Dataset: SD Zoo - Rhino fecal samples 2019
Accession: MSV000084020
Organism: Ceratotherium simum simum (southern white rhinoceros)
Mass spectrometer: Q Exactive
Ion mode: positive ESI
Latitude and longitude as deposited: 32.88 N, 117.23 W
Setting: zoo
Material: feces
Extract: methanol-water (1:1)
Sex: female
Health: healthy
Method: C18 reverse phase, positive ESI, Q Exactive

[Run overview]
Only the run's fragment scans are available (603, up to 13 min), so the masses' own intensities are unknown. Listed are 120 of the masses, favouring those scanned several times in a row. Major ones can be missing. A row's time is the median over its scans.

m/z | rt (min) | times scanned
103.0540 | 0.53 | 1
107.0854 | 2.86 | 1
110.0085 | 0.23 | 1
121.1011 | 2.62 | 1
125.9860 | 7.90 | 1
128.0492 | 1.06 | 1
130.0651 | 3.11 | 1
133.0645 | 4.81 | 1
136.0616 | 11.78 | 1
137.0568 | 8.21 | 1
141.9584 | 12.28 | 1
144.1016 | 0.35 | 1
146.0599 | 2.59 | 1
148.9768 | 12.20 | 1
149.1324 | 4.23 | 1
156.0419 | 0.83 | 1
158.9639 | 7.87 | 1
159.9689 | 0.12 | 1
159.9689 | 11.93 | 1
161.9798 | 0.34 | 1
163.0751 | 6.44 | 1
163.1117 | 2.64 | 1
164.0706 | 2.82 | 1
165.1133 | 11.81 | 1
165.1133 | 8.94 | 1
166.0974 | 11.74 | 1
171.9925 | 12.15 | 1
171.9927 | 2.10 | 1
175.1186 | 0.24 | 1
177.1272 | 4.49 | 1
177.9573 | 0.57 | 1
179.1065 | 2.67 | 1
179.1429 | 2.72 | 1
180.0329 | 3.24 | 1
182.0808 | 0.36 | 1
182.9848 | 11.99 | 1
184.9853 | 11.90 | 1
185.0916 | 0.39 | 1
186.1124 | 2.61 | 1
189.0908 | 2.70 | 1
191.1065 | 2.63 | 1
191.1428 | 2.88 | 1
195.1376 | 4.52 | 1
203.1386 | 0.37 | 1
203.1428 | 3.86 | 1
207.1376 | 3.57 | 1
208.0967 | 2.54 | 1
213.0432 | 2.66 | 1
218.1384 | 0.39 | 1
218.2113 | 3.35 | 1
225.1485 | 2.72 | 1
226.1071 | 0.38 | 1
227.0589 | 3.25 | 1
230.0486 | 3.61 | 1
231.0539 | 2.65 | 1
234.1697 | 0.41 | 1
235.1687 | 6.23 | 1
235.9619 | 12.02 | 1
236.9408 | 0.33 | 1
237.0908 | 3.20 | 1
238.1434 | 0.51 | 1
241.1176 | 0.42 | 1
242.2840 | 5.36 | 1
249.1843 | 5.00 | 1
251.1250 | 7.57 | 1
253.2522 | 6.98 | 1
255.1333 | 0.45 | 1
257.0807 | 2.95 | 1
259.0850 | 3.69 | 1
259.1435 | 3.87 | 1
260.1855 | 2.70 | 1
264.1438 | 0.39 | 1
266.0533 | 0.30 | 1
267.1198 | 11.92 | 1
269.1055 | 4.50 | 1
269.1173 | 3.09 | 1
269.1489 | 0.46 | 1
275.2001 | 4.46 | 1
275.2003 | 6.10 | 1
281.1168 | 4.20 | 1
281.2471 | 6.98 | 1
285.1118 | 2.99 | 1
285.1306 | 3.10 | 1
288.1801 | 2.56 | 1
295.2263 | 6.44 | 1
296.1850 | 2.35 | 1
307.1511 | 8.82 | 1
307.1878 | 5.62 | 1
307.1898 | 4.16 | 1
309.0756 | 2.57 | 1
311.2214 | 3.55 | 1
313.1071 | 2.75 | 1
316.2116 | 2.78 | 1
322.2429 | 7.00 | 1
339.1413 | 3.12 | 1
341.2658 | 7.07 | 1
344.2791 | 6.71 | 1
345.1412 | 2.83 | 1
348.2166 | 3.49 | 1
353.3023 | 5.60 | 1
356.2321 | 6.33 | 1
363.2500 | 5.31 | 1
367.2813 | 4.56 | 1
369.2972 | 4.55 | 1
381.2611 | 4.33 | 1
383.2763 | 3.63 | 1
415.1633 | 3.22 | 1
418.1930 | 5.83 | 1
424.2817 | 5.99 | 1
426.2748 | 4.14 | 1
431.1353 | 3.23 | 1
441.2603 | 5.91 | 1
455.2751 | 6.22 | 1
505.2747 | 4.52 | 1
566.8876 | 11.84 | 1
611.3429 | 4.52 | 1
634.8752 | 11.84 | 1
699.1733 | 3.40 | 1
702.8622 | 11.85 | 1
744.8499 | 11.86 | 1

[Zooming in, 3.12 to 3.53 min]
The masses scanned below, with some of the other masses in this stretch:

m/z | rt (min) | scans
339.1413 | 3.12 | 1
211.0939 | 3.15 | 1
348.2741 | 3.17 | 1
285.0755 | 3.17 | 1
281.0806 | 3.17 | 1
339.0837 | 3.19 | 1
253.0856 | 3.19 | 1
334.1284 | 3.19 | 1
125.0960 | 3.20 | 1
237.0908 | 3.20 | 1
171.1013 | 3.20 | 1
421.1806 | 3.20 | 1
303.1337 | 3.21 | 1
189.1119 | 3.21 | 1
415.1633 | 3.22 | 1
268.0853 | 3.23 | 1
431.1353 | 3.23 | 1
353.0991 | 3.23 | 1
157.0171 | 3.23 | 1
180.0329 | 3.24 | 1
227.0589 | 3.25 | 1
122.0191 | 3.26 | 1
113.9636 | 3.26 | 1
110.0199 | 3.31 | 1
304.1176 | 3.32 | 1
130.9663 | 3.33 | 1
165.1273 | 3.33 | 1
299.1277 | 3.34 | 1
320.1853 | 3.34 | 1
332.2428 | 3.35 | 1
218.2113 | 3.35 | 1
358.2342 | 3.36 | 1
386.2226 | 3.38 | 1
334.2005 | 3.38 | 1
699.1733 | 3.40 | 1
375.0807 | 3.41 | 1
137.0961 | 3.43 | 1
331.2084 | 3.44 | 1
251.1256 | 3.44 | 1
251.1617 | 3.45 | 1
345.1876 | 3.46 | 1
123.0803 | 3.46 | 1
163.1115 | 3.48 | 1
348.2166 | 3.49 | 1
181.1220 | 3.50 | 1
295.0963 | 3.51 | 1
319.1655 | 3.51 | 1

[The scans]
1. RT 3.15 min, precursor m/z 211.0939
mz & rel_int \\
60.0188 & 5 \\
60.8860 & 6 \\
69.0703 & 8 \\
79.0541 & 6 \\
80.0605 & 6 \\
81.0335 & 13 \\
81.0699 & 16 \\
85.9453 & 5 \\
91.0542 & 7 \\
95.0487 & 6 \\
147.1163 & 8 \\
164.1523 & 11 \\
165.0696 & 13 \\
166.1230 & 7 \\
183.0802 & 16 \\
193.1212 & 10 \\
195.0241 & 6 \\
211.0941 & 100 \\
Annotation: Ion formula probably C9H16NaO4+. A better scan would help confirm this.

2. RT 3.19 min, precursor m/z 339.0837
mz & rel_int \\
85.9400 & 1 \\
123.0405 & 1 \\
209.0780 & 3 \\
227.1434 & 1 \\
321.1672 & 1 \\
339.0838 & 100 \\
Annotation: Ion formula probably C17H16NaO6+. A better scan would help confirm this.

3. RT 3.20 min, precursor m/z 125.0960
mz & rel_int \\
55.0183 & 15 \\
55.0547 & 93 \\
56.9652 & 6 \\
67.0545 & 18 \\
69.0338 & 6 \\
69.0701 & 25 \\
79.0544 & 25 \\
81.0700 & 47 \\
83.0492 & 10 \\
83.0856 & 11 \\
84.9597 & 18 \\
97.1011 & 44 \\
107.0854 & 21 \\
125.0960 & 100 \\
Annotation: C8H13O+; most likely C8H12O as [M+H]+. No structure assigned.
Assigned peaks: 55.0183: C3H3O+ | 55.0547: C4H7+ | 67.0545: C5H7+ | 69.0338: C4H5O+ | 69.0701: C5H9+ | 79.0544: C6H7+ | 81.0700: C6H9+ | 83.0492: C5H7O+ | 83.0856: C6H11+ | 97.1011: C7H13+ | 107.0854: C8H11+ | 125.0960: precursor

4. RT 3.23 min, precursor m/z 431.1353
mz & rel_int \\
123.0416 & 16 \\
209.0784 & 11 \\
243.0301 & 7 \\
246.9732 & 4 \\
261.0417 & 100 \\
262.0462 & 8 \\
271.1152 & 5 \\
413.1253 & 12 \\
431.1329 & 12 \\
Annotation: Neutral losses: H2O to 413.1253. Ranked ion formulas (unconfirmed): C18H24N4NaO5S+ 0.09.

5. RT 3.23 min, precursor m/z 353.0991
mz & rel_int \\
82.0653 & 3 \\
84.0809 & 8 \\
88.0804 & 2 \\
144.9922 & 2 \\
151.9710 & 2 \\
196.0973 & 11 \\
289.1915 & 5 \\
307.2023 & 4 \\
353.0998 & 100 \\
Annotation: Small ions: 84.0809 C5H10N+, 82.0653 C5H8N+. Commonly read as 84.0809 (lysine or pipecolate immonium), though other structures fit.

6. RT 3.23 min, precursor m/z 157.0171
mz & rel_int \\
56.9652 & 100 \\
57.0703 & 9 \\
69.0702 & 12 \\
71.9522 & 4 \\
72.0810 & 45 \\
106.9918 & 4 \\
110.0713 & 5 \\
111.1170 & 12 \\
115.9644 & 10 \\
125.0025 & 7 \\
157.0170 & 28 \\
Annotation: Likely inorganic or metal-containing ion. A better scan would help confirm this.

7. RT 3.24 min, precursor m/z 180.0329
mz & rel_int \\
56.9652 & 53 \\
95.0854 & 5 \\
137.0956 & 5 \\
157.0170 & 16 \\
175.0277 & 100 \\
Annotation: Probably not a sample metabolite as such: calcium adduct ion, CaC7H10NO2+.

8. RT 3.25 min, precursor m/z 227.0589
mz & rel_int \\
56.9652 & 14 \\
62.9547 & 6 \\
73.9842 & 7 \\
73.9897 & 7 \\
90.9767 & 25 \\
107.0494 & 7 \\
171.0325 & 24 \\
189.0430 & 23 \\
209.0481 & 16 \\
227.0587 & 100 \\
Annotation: Likely metal adduct ion. A better scan would help confirm this.

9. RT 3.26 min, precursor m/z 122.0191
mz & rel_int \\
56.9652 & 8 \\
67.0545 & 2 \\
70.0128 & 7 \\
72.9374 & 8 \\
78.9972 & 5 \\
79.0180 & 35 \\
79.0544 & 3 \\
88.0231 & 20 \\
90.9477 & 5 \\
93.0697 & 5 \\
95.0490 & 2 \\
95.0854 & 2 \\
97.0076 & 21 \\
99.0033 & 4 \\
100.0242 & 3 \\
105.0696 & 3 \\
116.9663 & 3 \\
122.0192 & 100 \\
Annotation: Not annotated.

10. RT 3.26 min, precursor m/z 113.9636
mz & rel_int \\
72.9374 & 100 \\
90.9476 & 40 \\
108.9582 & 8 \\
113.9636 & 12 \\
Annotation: Probably not a sample metabolite as such: iron adduct ion, FeC2H4NO+.

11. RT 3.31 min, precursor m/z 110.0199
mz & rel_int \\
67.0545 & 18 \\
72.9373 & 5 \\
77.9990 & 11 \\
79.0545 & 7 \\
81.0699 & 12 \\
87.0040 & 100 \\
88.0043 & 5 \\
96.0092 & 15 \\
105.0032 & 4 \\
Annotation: Likely inorganic or metal-containing ion. A better scan would help confirm this.

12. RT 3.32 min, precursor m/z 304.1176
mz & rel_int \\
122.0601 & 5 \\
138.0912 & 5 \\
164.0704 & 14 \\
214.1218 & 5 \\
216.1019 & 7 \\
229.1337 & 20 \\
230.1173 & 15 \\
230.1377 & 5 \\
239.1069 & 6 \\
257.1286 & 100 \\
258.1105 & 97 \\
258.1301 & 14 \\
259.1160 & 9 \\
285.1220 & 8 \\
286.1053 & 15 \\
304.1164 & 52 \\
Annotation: Neutral losses: C2H2O3 to 230.1173. Small ions: 138.0912 C8H12NO+, 122.0601 C7H8NO+.

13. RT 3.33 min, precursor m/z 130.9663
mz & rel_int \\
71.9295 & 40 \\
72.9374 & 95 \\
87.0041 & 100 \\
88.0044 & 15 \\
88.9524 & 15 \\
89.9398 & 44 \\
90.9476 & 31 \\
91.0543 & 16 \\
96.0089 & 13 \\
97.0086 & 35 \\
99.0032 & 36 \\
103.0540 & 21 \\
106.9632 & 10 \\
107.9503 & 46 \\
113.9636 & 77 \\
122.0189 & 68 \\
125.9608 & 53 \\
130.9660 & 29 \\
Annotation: Probably not a sample metabolite as such: iron adduct ion, FeC2H5NO2+.

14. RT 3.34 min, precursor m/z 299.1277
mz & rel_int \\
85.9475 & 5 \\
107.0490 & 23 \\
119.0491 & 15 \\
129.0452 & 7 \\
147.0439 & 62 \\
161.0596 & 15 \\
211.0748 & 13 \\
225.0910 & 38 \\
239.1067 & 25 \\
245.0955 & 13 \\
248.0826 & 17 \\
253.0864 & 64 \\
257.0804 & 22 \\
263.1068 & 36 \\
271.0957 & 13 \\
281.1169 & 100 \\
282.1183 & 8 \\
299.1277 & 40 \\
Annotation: [M+H]+ of C18H18O4, probably Enterolactone, O=C1OCC(Cc2cccc(O)c2)C1Cc1cccc(O)c1.
Assigned peaks: 107.0490: C7H7O+ (*Cc1cccc(O)c1) | 119.0491: C8H7O+ | 147.0439: C9H7O2+ | 161.0596: C10H9O2+ | 211.0748: C14H11O2+ | 225.0910: C15H13O2+ | 239.1067: C16H15O2+ | 245.0955: C18H13O+ | 248.0826: C17H12O2+• | 253.0864: C16H13O3+ | 257.0804: C15H13O4+ | 263.1068: C18H15O2+ | 271.0957: C16H15O4+ | 281.1169: C18H17O3+ | 299.1277: precursor
Possible structures for C18H18O4 [M+H]+ (probability): Enterolactone, O=C1OCC(Cc2cccc(O)c2)C1Cc1cccc(O)c1 (0.72) | not listed (0.28)

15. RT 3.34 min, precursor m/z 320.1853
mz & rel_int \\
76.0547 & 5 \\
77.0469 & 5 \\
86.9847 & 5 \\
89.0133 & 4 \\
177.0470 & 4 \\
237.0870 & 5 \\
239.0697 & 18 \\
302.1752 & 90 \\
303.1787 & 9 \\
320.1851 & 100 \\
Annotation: C18H26NO4+; most likely C18H25NO4 as [M+H]+. No structure assigned.
Assigned peaks: 302.1752: C18H24NO3+ | 320.1851: precursor

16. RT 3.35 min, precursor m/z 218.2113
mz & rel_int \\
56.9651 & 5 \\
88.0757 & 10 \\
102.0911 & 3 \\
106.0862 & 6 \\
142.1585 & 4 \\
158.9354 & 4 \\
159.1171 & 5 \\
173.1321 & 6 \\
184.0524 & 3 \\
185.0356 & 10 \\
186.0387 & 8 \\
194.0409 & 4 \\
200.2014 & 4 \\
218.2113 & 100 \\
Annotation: Ion formula C12H28NO2+; adduct and structure open.

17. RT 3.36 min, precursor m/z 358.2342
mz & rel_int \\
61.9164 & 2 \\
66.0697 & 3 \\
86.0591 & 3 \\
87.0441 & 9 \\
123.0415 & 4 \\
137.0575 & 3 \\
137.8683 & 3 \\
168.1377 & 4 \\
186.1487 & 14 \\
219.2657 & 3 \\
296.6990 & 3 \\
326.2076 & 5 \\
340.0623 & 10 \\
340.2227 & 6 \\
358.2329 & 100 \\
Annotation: Ion formula probably C17H32N3O5+. A better scan would help confirm this.
Assigned peaks: 86.0591: C4H8NO+ | 87.0441: C4H7O2+ | 137.0575: C6H7N3O+• | 168.1377: C10H18NO+ | 186.1487: C10H20NO2+ | 326.2076: C16H28N3O4+ | 340.2227: C17H30N3O4+ | 358.2329: precursor

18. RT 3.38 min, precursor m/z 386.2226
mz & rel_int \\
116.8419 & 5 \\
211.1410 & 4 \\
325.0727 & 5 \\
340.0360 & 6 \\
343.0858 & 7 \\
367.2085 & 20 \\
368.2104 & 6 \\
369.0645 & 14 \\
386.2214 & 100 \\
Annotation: Ion formula probably C25H28N3O+. A better scan would help confirm this.

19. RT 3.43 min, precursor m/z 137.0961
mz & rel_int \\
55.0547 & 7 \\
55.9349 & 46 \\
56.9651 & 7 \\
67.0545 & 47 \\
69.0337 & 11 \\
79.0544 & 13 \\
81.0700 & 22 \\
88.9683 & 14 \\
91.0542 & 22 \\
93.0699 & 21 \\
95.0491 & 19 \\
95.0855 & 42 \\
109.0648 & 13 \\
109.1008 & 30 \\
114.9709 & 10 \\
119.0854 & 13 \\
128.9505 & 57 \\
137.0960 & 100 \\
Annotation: Ion formula C9H13O+; adduct and structure open.
Assigned peaks: 55.0547: C4H7+ | 67.0545: C5H7+ | 69.0337: C4H5O+ | 79.0544: C6H7+ | 81.0700: C6H9+ | 91.0542: C7H7+ | 93.0699: C7H9+ | 95.0491: C6H7O+ | 95.0855: C7H11+ | 109.0648: C7H9O+ | 109.1008: C8H13+ | 119.0854: C9H11+ | 137.0960: precursor

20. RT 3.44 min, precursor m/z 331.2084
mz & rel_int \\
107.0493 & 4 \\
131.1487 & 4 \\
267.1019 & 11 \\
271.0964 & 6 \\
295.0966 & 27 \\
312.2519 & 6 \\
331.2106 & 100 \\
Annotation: Ion formula C15H32NaO6+; adduct and structure open. Another ion of the same compound would help confirm this.

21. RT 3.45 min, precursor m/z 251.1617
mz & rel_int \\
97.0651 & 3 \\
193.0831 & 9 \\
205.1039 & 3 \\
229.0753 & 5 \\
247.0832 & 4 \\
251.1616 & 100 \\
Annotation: Ion formula C13H24NaO3+; adduct and structure open. A better scan would help confirm this.

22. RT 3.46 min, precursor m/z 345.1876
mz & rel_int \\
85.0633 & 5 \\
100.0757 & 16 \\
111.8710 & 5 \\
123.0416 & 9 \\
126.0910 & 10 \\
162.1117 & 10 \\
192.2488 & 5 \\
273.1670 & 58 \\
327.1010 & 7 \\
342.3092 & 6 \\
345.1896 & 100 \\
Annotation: Tentatively CCCCOCCOCCOCCOCCOCCC(=O)O (C15H30O7, [M+Na]+). A better scan would help confirm this.
Assigned peaks: 123.0416: C5H8NaO2+ | 273.1670: C12H26NaO5+ | 345.1896: precursor
Possible structures for C15H30O7 [M+Na]+ (probability): CCCCOCCOCCOCCOCCOCCC(=O)O (0.62) | not listed (0.38)

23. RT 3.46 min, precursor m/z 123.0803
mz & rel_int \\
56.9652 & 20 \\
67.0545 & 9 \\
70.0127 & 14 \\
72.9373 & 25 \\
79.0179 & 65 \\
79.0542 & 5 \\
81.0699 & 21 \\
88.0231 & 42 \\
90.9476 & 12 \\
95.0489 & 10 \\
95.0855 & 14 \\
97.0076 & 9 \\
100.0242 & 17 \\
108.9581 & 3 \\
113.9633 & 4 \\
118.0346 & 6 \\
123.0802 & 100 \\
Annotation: C8H11O+; most likely C8H10O as [M+H]+. No structure assigned.

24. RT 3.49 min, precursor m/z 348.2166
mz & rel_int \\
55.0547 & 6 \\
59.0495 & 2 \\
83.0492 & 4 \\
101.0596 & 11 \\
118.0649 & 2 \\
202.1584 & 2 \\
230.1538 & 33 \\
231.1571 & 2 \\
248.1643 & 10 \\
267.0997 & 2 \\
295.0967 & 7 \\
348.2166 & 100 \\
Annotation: Ion formula probably C20H30NO4+.
Assigned peaks: 55.0547: C4H7+ | 59.0495: C3H7O+ | 83.0492: C5H7O+ | 101.0596: C5H9O2+ | 118.0649: C8H8N+ | 202.1584: C14H20N+ | 230.1538: C15H20NO+ | 248.1643: C15H22NO2+ | 348.2166: precursor
Possible structures for C20H30NO4 [M]+ (probability): O=C(O)CCCCCCCC=Cc1cccc[n+]1CCCCC(=O)O (in silico) (0.13) | O=C(O)CCCCCCCC=Cc1ccc[n+](CCCCC(=O)O)c1 (in silico) (0.04) | not listed (0.83)

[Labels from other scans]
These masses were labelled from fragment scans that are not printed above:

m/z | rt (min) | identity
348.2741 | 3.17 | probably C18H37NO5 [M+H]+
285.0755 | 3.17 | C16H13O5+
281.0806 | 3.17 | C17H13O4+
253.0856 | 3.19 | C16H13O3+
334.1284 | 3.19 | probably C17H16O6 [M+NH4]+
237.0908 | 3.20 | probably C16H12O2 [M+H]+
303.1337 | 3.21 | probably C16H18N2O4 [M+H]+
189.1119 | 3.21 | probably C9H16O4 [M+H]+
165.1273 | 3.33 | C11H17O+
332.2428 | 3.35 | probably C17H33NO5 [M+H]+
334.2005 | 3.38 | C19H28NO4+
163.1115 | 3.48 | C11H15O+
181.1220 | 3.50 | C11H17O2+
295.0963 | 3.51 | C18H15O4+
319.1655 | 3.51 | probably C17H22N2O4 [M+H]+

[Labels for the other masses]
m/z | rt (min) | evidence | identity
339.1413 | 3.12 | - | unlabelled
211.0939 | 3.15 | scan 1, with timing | probably [M+Na]+ of the molecule that gives 189.1119 (C9H16O4)
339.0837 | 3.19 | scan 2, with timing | probably [M+Na]+ of the molecule that gives 334.1284 (C17H16O6)
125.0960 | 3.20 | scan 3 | probably C8H12O [M+H]+
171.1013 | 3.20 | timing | probably [M+H-H2O]+ of the molecule that gives 189.1119 (C9H16O4)
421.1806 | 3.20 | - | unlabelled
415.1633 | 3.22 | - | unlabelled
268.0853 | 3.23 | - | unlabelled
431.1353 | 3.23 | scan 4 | unlabelled
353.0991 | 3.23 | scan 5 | unlabelled
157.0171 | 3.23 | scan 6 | probably an inorganic or metal-containing ion
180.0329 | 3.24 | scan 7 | probably a calcium adduct ion
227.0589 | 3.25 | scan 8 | probably a metal adduct ion
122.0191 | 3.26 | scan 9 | unlabelled
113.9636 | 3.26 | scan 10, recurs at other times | probably an iron adduct ion (perhaps background, or a peak's tail)
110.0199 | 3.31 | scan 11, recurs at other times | probably an inorganic or metal-containing ion (perhaps background, or a peak's tail)
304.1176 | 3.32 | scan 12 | unlabelled
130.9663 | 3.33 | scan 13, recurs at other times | probably an iron adduct ion (perhaps background, or a peak's tail)
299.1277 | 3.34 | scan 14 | likely Enterolactone, C18H18O4 [M+H]+
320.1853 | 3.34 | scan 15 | probably C18H25NO4 [M+H]+
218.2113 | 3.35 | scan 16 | probably C12H28NO2+
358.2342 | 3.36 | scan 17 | tentatively C17H32N3O5+
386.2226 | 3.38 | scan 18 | tentatively C25H28N3O+
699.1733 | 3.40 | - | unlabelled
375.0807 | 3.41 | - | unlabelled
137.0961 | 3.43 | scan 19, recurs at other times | C9H13O+ (perhaps background, or a peak's tail)
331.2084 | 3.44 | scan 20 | probably C15H32NaO6+
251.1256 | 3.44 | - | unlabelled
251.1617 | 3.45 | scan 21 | probably C13H24NaO3+
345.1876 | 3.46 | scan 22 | tentatively CCCCOCCOCCOCCOCCOCCC(=O)O, C15H30O7 [M+Na]+, usually a lab contaminant
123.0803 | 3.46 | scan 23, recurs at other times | probably C8H10O [M+H]+ (perhaps background, or a peak's tail)
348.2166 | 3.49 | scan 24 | tentatively C20H30NO4+

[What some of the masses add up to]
- At 3.19 min, 2 masses probably come from one molecule, C17H16O6: 334.1284 [M+NH4]+ and 339.0837 [M+Na]+.
- At 3.21 min, 3 masses probably come from one molecule, C9H16O4: 189.1119 [M+H]+, 211.0939 [M+Na]+ and 171.1013 [M+H-H2O]+.